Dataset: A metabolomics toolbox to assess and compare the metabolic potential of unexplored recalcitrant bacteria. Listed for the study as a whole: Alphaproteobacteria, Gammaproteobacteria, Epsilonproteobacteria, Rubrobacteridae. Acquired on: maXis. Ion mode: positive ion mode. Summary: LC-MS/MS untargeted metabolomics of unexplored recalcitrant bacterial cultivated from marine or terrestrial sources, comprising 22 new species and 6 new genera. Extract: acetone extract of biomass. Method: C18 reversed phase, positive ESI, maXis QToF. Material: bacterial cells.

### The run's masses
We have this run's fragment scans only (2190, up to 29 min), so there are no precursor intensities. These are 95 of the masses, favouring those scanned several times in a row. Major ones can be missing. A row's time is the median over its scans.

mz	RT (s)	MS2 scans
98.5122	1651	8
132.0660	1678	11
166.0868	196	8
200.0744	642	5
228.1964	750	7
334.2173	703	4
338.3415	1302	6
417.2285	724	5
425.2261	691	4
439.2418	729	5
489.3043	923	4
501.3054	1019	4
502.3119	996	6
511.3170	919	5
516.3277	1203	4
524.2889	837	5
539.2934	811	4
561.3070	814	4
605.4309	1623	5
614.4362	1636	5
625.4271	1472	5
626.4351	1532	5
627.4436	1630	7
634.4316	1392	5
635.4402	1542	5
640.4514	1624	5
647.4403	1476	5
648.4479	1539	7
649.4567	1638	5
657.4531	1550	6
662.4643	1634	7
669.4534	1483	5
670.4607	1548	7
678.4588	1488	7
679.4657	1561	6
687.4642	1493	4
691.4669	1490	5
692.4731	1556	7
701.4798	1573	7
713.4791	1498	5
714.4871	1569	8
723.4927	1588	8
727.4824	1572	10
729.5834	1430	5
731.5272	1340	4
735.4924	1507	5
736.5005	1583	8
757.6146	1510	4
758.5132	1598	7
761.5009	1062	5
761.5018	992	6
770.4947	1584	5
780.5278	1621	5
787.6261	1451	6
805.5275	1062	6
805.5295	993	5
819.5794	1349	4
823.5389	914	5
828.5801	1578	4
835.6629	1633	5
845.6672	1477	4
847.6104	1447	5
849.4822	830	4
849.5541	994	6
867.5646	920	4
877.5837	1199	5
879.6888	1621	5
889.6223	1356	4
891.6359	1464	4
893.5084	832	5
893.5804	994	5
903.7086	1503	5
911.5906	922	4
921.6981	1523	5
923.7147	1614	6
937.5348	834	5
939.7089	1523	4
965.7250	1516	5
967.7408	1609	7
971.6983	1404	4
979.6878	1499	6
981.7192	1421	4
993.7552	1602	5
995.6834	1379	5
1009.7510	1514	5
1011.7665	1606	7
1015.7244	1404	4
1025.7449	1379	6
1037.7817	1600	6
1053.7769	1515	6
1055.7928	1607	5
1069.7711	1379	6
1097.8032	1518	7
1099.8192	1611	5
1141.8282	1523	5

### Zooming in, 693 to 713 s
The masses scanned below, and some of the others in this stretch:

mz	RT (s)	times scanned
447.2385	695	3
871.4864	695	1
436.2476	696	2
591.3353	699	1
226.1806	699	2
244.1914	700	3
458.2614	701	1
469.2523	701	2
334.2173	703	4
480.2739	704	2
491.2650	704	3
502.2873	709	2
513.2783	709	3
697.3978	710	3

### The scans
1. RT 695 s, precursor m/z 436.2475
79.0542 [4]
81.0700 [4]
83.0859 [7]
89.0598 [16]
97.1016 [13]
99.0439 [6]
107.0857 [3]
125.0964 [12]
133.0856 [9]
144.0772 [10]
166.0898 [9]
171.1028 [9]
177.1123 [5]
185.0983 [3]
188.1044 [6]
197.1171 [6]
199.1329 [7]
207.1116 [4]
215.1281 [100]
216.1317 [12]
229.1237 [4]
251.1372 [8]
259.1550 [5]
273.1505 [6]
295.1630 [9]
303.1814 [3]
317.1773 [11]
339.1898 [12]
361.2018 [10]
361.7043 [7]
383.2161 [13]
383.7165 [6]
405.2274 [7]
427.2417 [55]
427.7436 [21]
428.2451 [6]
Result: Small ions: 171.1028 C9H15O3+, 125.0964 C8H13O+, 97.1016 C7H13+, 89.0598 C4H9O2+, 83.0859 C6H11+. No confident formula. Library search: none.

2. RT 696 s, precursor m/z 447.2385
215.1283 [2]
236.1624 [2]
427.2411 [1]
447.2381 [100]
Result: Ion formula probably C25H35O7+. (p = 0.51).
Fragment ions:
447.2381 = C25H35O7+ (precursor)
215.1283 = C11H19O4+
Possible structures for C25H34O7 [M+H]+ (probability):
Acetylstrophanthidin, CC(=O)OC1CCC2(C=O)C3CCC4(C)C(C5=CC(=O)OC5)CCC4(O)C3CCC2(O)C1, p=0.11
other, p=0.89

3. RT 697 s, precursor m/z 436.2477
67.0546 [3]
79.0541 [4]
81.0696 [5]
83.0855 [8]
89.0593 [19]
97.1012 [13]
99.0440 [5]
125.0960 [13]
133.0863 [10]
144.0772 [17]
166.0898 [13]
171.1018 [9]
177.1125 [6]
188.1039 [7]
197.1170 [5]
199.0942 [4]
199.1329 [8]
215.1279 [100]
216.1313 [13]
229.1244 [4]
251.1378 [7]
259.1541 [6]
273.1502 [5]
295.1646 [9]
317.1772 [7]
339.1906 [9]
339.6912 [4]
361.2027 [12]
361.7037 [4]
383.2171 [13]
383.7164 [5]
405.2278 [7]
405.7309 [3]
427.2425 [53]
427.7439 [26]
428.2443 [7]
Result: Small ions: 133.0863 C6H13O3+, 97.1012 C7H13+, 89.0593 C4H9O2+, 83.0855 C6H11+. No confident formula. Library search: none.

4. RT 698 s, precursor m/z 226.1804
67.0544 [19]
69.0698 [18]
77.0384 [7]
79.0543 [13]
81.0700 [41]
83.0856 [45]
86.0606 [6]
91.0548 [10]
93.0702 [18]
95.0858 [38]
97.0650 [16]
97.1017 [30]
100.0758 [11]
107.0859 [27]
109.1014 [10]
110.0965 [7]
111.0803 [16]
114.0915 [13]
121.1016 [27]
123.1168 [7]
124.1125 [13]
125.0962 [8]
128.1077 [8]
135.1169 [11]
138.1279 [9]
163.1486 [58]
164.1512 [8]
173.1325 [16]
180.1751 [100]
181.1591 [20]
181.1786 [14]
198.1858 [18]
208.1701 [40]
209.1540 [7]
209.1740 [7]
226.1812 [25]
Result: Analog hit: Brassylic acid | O=C(O)CCCCCCCCCCCC(=O)O | [M+H-H2O]+ | delta -0.9840 | +HN -O. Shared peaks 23, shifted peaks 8. That gives C13H24NO2+. Treat the relationship as a lead only.
Fragment ions:
226.1812 = C13H24NO2+ (precursor)
209.1540 = C13H21O2+ loss of NH3
208.1701 = C13H22NO+ loss of H2O
181.1591 = C12H21O+ loss of CH3NO
180.1751 = C12H22N+ loss of CH2O2
173.1325 = C13H17+ loss of 2 H2O + NH3
163.1486 = C12H19+ loss of CH5NO2
138.1279 = C9H16N+ loss of C4H8O2
135.1169 = C10H15+ loss of C3H9NO2
128.1077 = C7H14NO+ loss of C6H10O
125.0962 = C8H13O+ loss of C5H11NO
124.1125 = C8H14N+ loss of C5H10O2
123.1168 = C9H15+ loss of C4H9NO2
121.1016 = C9H13+ loss of C4H11NO2
114.0915 = C6H12NO+ loss of C7H12O
111.0803 = C7H11O+ loss of C6H13NO
110.0965 = C7H12N+ loss of C6H12O2
109.1014 = C8H13+ loss of C5H11NO2
107.0859 = C8H11+ loss of C5H13NO2
100.0758 = C5H10NO+ loss of C8H14O
97.1017 = C7H13+ loss of C6H11NO2
97.0650 = C6H9O+ loss of C7H15NO
95.0858 = C7H11+ loss of C6H13NO2
93.0702 = C7H9+ loss of C6H15NO2
91.0548 = C7H7+
83.0856 = C6H11+ loss of C7H13NO2
81.0700 = C6H9+ loss of C7H15NO2
79.0543 = C6H7+ loss of C7H17NO2

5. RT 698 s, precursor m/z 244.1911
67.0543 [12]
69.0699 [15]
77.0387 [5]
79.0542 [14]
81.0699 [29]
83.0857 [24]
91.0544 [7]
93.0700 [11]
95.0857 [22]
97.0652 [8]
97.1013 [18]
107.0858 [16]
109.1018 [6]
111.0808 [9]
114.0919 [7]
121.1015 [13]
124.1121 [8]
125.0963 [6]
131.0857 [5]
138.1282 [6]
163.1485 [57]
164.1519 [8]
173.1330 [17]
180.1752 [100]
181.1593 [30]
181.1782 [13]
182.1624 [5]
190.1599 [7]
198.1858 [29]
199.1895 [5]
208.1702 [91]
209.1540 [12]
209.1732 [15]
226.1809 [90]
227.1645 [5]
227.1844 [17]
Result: The ion is C13H26NO3+. (p = 1.00). Class: Fatty Acyls.
Fragment ions:
227.1645 = C13H23O3+ loss of NH3
226.1809 = C13H24NO2+ loss of H2O
209.1540 = C13H21O2+ loss of H2O + NH3
208.1702 = C13H22NO+ loss of 2 H2O
198.1858 = C12H24NO+ loss of CH2O2
190.1599 = C13H20N+ loss of 3 H2O
181.1593 = C12H21O+ loss of CH5NO2
180.1752 = C12H22N+ loss of CH2O2 + H2O
173.1330 = C13H17+
163.1485 = C12H19+
138.1282 = C9H16N+ loss of C4H10O3
131.0857 = C10H11+
125.0963 = C8H13O+ loss of C5H13NO2
124.1121 = C8H14N+ loss of C5H12O3
121.1015 = C9H13+
114.0919 = C6H12NO+ loss of C7H14O2
111.0808 = C7H11O+ loss of C6H15NO2
109.1018 = C8H13+ loss of C5H13NO3
107.0858 = C8H11+
97.1013 = C7H13+ loss of C6H13NO3
97.0652 = C6H9O+ loss of C7H17NO2
95.0857 = C7H11+ loss of C6H15NO3
93.0700 = C7H9+
91.0544 = C7H7+
83.0857 = C6H11+ loss of C7H15NO3
81.0699 = C6H9+ loss of C7H17NO3
79.0542 = C6H7+
77.0387 = C6H5+
69.0699 = C5H9+ loss of C8H17NO3
67.0543 = C5H7+ loss of C8H19NO3

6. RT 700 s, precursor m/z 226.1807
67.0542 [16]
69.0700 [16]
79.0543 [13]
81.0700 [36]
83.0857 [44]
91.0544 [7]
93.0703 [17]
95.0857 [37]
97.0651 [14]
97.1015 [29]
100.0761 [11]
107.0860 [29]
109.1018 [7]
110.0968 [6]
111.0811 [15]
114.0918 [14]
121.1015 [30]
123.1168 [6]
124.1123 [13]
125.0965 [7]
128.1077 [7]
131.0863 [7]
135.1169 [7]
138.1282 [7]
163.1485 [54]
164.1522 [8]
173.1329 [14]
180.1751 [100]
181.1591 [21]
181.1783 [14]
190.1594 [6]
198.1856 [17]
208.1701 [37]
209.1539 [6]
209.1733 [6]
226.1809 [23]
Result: Level 3: related to the [M+H-H2O]+ ion of Brassylic acid, O=C(O)CCCCCCCCCCCC(=O)O, with +HN -O (-0.9840 Da). 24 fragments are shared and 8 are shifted. That gives C13H24NO2+. Probably O replaced by NH (such as acid to amide); the site is not known. The link is tentative.
Fragment ions:
226.1809 = C13H24NO2+ (precursor)
209.1539 = C13H21O2+ loss of NH3
208.1701 = C13H22NO+ loss of H2O
190.1594 = C13H20N+ loss of 2 H2O
181.1591 = C12H21O+ loss of CH3NO
180.1751 = C12H22N+ loss of CH2O2
173.1329 = C13H17+ loss of 2 H2O + NH3
163.1485 = C12H19+ loss of CH5NO2
138.1282 = C9H16N+ loss of C4H8O2
135.1169 = C10H15+ loss of C3H9NO2
131.0863 = C10H11+
128.1077 = C7H14NO+ loss of C6H10O
125.0965 = C8H13O+ loss of C5H11NO
124.1123 = C8H14N+ loss of C5H10O2
123.1168 = C9H15+ loss of C4H9NO2
121.1015 = C9H13+ loss of C4H11NO2
114.0918 = C6H12NO+ loss of C7H12O
111.0811 = C7H11O+ loss of C6H13NO
110.0968 = C7H12N+ loss of C6H12O2
109.1018 = C8H13+ loss of C5H11NO2
107.0860 = C8H11+ loss of C5H13NO2
100.0761 = C5H10NO+ loss of C8H14O
97.1015 = C7H13+ loss of C6H11NO2
97.0651 = C6H9O+ loss of C7H15NO
95.0857 = C7H11+ loss of C6H13NO2
93.0703 = C7H9+ loss of C6H15NO2
91.0544 = C7H7+
83.0857 = C6H11+ loss of C7H13NO2
81.0700 = C6H9+ loss of C7H15NO2
79.0543 = C6H7+ loss of C7H17NO2

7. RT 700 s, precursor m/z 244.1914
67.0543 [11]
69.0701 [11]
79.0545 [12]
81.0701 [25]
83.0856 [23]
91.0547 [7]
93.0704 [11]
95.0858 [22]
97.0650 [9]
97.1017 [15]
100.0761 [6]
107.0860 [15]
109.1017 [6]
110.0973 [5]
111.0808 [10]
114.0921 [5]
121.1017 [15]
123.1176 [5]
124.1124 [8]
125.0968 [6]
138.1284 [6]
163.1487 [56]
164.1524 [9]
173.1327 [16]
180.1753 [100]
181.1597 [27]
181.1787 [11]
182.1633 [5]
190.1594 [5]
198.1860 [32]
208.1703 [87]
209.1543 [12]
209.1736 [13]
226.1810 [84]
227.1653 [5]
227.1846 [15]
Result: The ion is C13H26NO3+. (p = 1.00). Class: Fatty Acyls.
Fragment ions:
227.1653 = C13H23O3+ loss of NH3
226.1810 = C13H24NO2+ loss of H2O
209.1543 = C13H21O2+ loss of H2O + NH3
208.1703 = C13H22NO+ loss of 2 H2O
198.1860 = C12H24NO+ loss of CH2O2
190.1594 = C13H20N+ loss of 3 H2O
181.1597 = C12H21O+ loss of CH5NO2
180.1753 = C12H22N+ loss of CH2O2 + H2O
173.1327 = C13H17+
163.1487 = C12H19+
138.1284 = C9H16N+ loss of C4H10O3
125.0968 = C8H13O+ loss of C5H13NO2
124.1124 = C8H14N+ loss of C5H12O3
123.1176 = C9H15+ loss of C4H11NO3
121.1017 = C9H13+
114.0921 = C6H12NO+ loss of C7H14O2
111.0808 = C7H11O+ loss of C6H15NO2
110.0973 = C7H12N+ loss of C6H14O3
109.1017 = C8H13+ loss of C5H13NO3
107.0860 = C8H11+
100.0761 = C5H10NO+ loss of C8H16O2
97.1017 = C7H13+ loss of C6H13NO3
97.0650 = C6H9O+ loss of C7H17NO2
95.0858 = C7H11+ loss of C6H15NO3
93.0704 = C7H9+
91.0547 = C7H7+
83.0856 = C6H11+ loss of C7H15NO3
81.0701 = C6H9+ loss of C7H17NO3
79.0545 = C6H7+
69.0701 = C5H9+ loss of C8H17NO3
67.0543 = C5H7+ loss of C8H19NO3

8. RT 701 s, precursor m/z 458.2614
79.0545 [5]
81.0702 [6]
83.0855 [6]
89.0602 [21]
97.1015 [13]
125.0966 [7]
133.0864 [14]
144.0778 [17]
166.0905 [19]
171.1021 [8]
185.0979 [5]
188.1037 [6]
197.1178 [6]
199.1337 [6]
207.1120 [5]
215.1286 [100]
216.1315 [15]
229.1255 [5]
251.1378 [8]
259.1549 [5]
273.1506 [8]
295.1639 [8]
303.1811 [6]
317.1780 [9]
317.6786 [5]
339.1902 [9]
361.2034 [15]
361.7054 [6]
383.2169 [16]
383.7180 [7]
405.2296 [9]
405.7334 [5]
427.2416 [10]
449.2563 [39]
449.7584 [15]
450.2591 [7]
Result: Small ions: 171.1021 C9H15O3+, 133.0864 C6H13O3+, 125.0966 C8H13O+, 97.1015 C7H13+, 89.0602 C4H9O2+, 83.0855 C6H11+, 81.0702 C6H9+, 79.0545 C6H7+. No confident formula. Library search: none.

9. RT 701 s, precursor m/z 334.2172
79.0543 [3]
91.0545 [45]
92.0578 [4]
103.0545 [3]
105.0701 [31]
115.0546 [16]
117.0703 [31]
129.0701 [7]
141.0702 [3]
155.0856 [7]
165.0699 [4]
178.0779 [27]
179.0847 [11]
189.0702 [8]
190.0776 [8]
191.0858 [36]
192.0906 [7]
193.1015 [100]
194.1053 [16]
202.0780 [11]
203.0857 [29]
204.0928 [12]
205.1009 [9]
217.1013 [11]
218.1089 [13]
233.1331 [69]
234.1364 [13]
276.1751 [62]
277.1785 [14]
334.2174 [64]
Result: Likely formula C23H27NO ([M+H]+, ion C23H28NO+). (p = 0.95). Class: Dibenzocycloheptenes.
Fragment ions:
334.2174 = C23H28NO+ (precursor)
276.1751 = C20H22N+ loss of C3H6O
233.1331 = C18H17+ loss of C5H11NO
218.1089 = C17H14+•
217.1013 = C17H13+ loss of C6H15NO
205.1009 = C16H13+ loss of C7H15NO
204.0928 = C16H12+•
203.0857 = C16H11+ loss of C7H17NO
202.0780 = C16H10+•
193.1015 = C15H13+ loss of C8H15NO
191.0858 = C15H11+ loss of C8H17NO
189.0702 = C15H9+ loss of C8H19NO
178.0779 = C14H10+•
155.0856 = C12H11+ loss of C11H17NO
129.0701 = C10H9+
117.0703 = C9H9+
115.0546 = C9H7+
105.0701 = C8H9+
91.0545 = C7H7+
Possible structures for C23H27NO [M+H]+ (probability):
CC(=O)CCN(C)CCC=C1c2ccccc2CCc2ccccc21 (in silico), p=0.10
other, p=0.90

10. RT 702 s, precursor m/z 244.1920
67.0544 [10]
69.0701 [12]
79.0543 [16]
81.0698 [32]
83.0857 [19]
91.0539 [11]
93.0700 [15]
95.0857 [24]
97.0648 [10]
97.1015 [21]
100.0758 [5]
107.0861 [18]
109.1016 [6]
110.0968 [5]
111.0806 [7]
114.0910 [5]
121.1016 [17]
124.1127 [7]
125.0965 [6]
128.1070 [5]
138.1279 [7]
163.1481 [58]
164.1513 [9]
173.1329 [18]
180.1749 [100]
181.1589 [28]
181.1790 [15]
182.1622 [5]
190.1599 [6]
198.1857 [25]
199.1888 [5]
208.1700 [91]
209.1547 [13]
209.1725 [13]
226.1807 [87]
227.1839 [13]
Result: The ion is C13H26NO3+. (p = 1.00). Class: Fatty Acyls.
Fragment ions:
226.1807 = C13H24NO2+ loss of H2O
209.1547 = C13H21O2+ loss of H2O + NH3
208.1700 = C13H22NO+ loss of 2 H2O
198.1857 = C12H24NO+ loss of CH2O2
190.1599 = C13H20N+ loss of 3 H2O
181.1589 = C12H21O+ loss of CH5NO2
180.1749 = C12H22N+ loss of CH2O2 + H2O
173.1329 = C13H17+
163.1481 = C12H19+
138.1279 = C9H16N+ loss of C4H10O3
128.1070 = C7H14NO+ loss of C6H12O2
125.0965 = C8H13O+ loss of C5H13NO2
124.1127 = C8H14N+ loss of C5H12O3
121.1016 = C9H13+
114.0910 = C6H12NO+ loss of C7H14O2
111.0806 = C7H11O+ loss of C6H15NO2
110.0968 = C7H12N+ loss of C6H14O3
109.1016 = C8H13+ loss of C5H13NO3
107.0861 = C8H11+
100.0758 = C5H10NO+ loss of C8H16O2
97.1015 = C7H13+ loss of C6H13NO3
97.0648 = C6H9O+ loss of C7H17NO2
95.0857 = C7H11+ loss of C6H15NO3
93.0700 = C7H9+
91.0539 = C7H7+
83.0857 = C6H11+ loss of C7H15NO3
81.0698 = C6H9+ loss of C7H17NO3
79.0543 = C6H7+
69.0701 = C5H9+ loss of C8H17NO3
67.0544 = C5H7+ loss of C8H19NO3

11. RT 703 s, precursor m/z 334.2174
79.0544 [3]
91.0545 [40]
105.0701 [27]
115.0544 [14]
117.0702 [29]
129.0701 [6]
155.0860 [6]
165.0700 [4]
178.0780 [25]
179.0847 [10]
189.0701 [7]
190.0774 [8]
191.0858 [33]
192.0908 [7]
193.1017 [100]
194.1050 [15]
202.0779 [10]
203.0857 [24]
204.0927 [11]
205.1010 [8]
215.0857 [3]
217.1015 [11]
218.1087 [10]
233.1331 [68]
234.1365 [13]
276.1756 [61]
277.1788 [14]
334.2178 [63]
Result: Likely formula C23H27NO ([M+H]+, ion C23H28NO+). (p = 0.95). Class: Dibenzocycloheptenes.
Fragment ions:
334.2178 = C23H28NO+ (precursor)
276.1756 = C20H22N+ loss of C3H6O
233.1331 = C18H17+ loss of C5H11NO
218.1087 = C17H14+•
217.1015 = C17H13+ loss of C6H15NO
205.1010 = C16H13+ loss of C7H15NO
204.0927 = C16H12+•
203.0857 = C16H11+ loss of C7H17NO
193.1017 = C15H13+ loss of C8H15NO
191.0858 = C15H11+ loss of C8H17NO
189.0701 = C15H9+ loss of C8H19NO
179.0847 = C14H11+ loss of C9H17NO
178.0780 = C14H10+•
155.0860 = C12H11+ loss of C11H17NO
129.0701 = C10H9+
117.0702 = C9H9+
115.0544 = C9H7+
105.0701 = C8H9+
91.0545 = C7H7+
Possible structures for C23H27NO [M+H]+ (probability):
CC(=O)CCN(C)CCC=C1c2ccccc2CCc2ccccc21 (in silico), p=0.10
other, p=0.90

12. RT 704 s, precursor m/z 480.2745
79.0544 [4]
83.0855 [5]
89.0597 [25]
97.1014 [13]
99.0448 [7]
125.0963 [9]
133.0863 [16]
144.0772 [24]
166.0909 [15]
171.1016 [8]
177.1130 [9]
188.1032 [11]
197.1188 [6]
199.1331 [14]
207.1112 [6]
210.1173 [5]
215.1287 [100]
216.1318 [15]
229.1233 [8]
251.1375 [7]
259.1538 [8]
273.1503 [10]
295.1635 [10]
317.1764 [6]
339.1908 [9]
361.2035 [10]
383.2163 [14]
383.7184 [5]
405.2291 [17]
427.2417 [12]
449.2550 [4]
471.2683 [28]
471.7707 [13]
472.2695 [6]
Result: Small ions: 133.0863 C6H13O3+, 99.0448 C5H7O2+, 97.1014 C7H13+, 89.0597 C4H9O2+. No confident formula. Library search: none.

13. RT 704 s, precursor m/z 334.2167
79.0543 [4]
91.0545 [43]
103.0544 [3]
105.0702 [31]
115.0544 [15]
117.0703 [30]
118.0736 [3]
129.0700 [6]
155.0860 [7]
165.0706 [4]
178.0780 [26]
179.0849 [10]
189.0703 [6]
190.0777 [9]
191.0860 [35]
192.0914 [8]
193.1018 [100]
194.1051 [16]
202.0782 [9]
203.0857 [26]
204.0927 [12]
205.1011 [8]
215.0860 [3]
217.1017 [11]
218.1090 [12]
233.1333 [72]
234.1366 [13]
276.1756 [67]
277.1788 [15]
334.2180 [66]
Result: Likely formula C23H27NO ([M+H]+, ion C23H28NO+). (p = 0.95). Class: Dibenzocycloheptenes.
Fragment ions:
334.2180 = C23H28NO+ (precursor)
276.1756 = C20H22N+ loss of C3H6O
233.1333 = C18H17+ loss of C5H11NO
218.1090 = C17H14+•
217.1017 = C17H13+ loss of C6H15NO
205.1011 = C16H13+ loss of C7H15NO
204.0927 = C16H12+•
203.0857 = C16H11+ loss of C7H17NO
193.1018 = C15H13+ loss of C8H15NO
191.0860 = C15H11+ loss of C8H17NO
189.0703 = C15H9+ loss of C8H19NO
179.0849 = C14H11+ loss of C9H17NO
178.0780 = C14H10+•
155.0860 = C12H11+ loss of C11H17NO
129.0700 = C10H9+
117.0703 = C9H9+
115.0544 = C9H7+
105.0702 = C8H9+
91.0545 = C7H7+
Possible structures for C23H27NO [M+H]+ (probability):
CC(=O)CCN(C)CCC=C1c2ccccc2CCc2ccccc21 (in silico), p=0.10
other, p=0.90

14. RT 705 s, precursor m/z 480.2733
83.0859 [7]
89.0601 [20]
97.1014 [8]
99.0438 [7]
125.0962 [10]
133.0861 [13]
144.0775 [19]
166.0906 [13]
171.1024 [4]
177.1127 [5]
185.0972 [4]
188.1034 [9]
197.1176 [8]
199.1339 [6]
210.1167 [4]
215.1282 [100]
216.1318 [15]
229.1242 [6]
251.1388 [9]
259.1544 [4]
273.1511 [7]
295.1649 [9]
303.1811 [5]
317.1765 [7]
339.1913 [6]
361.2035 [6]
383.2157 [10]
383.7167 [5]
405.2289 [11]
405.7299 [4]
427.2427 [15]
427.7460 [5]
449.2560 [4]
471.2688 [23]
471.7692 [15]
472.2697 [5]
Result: Small ions: 97.1014 C7H13+, 89.0601 C4H9O2+, 83.0859 C6H11+. No confident formula. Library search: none.

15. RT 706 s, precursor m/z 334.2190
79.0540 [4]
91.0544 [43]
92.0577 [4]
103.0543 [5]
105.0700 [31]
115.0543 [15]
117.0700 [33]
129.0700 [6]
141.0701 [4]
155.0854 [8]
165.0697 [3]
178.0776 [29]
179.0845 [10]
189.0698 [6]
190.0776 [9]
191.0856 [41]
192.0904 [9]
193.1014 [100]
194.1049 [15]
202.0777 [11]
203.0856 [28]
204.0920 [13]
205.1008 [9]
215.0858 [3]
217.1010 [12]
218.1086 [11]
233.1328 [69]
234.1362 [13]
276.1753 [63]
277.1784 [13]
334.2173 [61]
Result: Likely formula C23H27NO ([M+H]+, ion C23H28NO+). (p = 0.95). Class: Dibenzocycloheptenes.
Fragment ions:
334.2173 = C23H28NO+ (precursor)
276.1753 = C20H22N+ loss of C3H6O
233.1328 = C18H17+ loss of C5H11NO
218.1086 = C17H14+•
217.1010 = C17H13+ loss of C6H15NO
205.1008 = C16H13+ loss of C7H15NO
203.0856 = C16H11+ loss of C7H17NO
202.0777 = C16H10+•
193.1014 = C15H13+ loss of C8H15NO
191.0856 = C15H11+ loss of C8H17NO
189.0698 = C15H9+ loss of C8H19NO
178.0776 = C14H10+•
155.0854 = C12H11+ loss of C11H17NO
141.0701 = C11H9+ loss of C12H19NO
129.0700 = C10H9+
117.0700 = C9H9+
115.0543 = C9H7+
105.0700 = C8H9+
103.0543 = C8H7+
91.0544 = C7H7+
Possible structures for C23H27NO [M+H]+ (probability):
CC(=O)CCN(C)CCC=C1c2ccccc2CCc2ccccc21 (in silico), p=0.10
other, p=0.90

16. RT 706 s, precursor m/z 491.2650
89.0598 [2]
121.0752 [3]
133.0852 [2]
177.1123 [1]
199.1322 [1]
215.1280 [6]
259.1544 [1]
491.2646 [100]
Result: Small ions: 121.0752 C7H9N2+, 89.0598 C4H9O2+. No confident formula. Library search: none.

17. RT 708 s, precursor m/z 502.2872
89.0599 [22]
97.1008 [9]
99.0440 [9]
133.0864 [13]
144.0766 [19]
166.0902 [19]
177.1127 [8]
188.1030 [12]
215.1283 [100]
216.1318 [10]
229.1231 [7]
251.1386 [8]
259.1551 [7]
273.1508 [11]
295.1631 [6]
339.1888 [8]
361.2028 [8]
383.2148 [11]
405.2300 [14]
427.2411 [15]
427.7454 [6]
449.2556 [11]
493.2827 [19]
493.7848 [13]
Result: Small ions: 144.0766 C5H10N3O2+, 133.0864 C6H13O3+, 97.1008 C7H13+, 89.0599 C4H9O2+. No confident formula. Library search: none.

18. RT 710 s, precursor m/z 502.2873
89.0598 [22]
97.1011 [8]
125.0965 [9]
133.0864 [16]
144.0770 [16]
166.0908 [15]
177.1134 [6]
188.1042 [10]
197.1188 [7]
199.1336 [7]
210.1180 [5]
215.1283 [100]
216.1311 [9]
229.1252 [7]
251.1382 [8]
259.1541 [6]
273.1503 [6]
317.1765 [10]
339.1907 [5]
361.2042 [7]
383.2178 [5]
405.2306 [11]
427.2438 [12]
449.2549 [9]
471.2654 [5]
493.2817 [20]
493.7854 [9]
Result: Small ions: 133.0864 C6H13O3+, 125.0965 C8H13O+, 97.1011 C7H13+, 89.0598 C4H9O2+. No confident formula. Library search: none.

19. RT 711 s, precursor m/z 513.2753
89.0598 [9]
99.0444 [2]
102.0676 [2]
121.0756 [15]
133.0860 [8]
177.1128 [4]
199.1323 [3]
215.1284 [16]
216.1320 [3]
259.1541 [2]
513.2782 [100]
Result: Small ions: 121.0756 C7H9N2+, 99.0444 C5H7O2+, 89.0598 C4H9O2+. No confident formula. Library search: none.

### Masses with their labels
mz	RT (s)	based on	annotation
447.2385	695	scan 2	tentatively C25H35O7+, in a PEG-type series, so probably a contaminant
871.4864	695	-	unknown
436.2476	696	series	likely an ethoxylated polymer, one of a series 44.026 Da apart in neutral mass
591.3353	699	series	likely an ethoxylated polymer, one of a series 44.026 Da apart in neutral mass
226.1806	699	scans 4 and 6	C13H24NO2+
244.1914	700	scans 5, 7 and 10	C13H26NO3+
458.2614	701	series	likely an ethoxylated polymer, one of a series 44.026 Da apart in neutral mass
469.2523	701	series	likely an ethoxylated polymer, one of a series 44.026 Da apart in neutral mass
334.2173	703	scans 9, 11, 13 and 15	probably C23H27NO [M+H]+
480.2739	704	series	likely an ethoxylated polymer, one of a series 44.026 Da apart in neutral mass
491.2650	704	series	likely an ethoxylated polymer, one of a series 44.026 Da apart in neutral mass
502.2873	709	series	likely an ethoxylated polymer, one of a series 44.026 Da apart in neutral mass
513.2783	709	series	likely an ethoxylated polymer, one of a series 44.026 Da apart in neutral mass
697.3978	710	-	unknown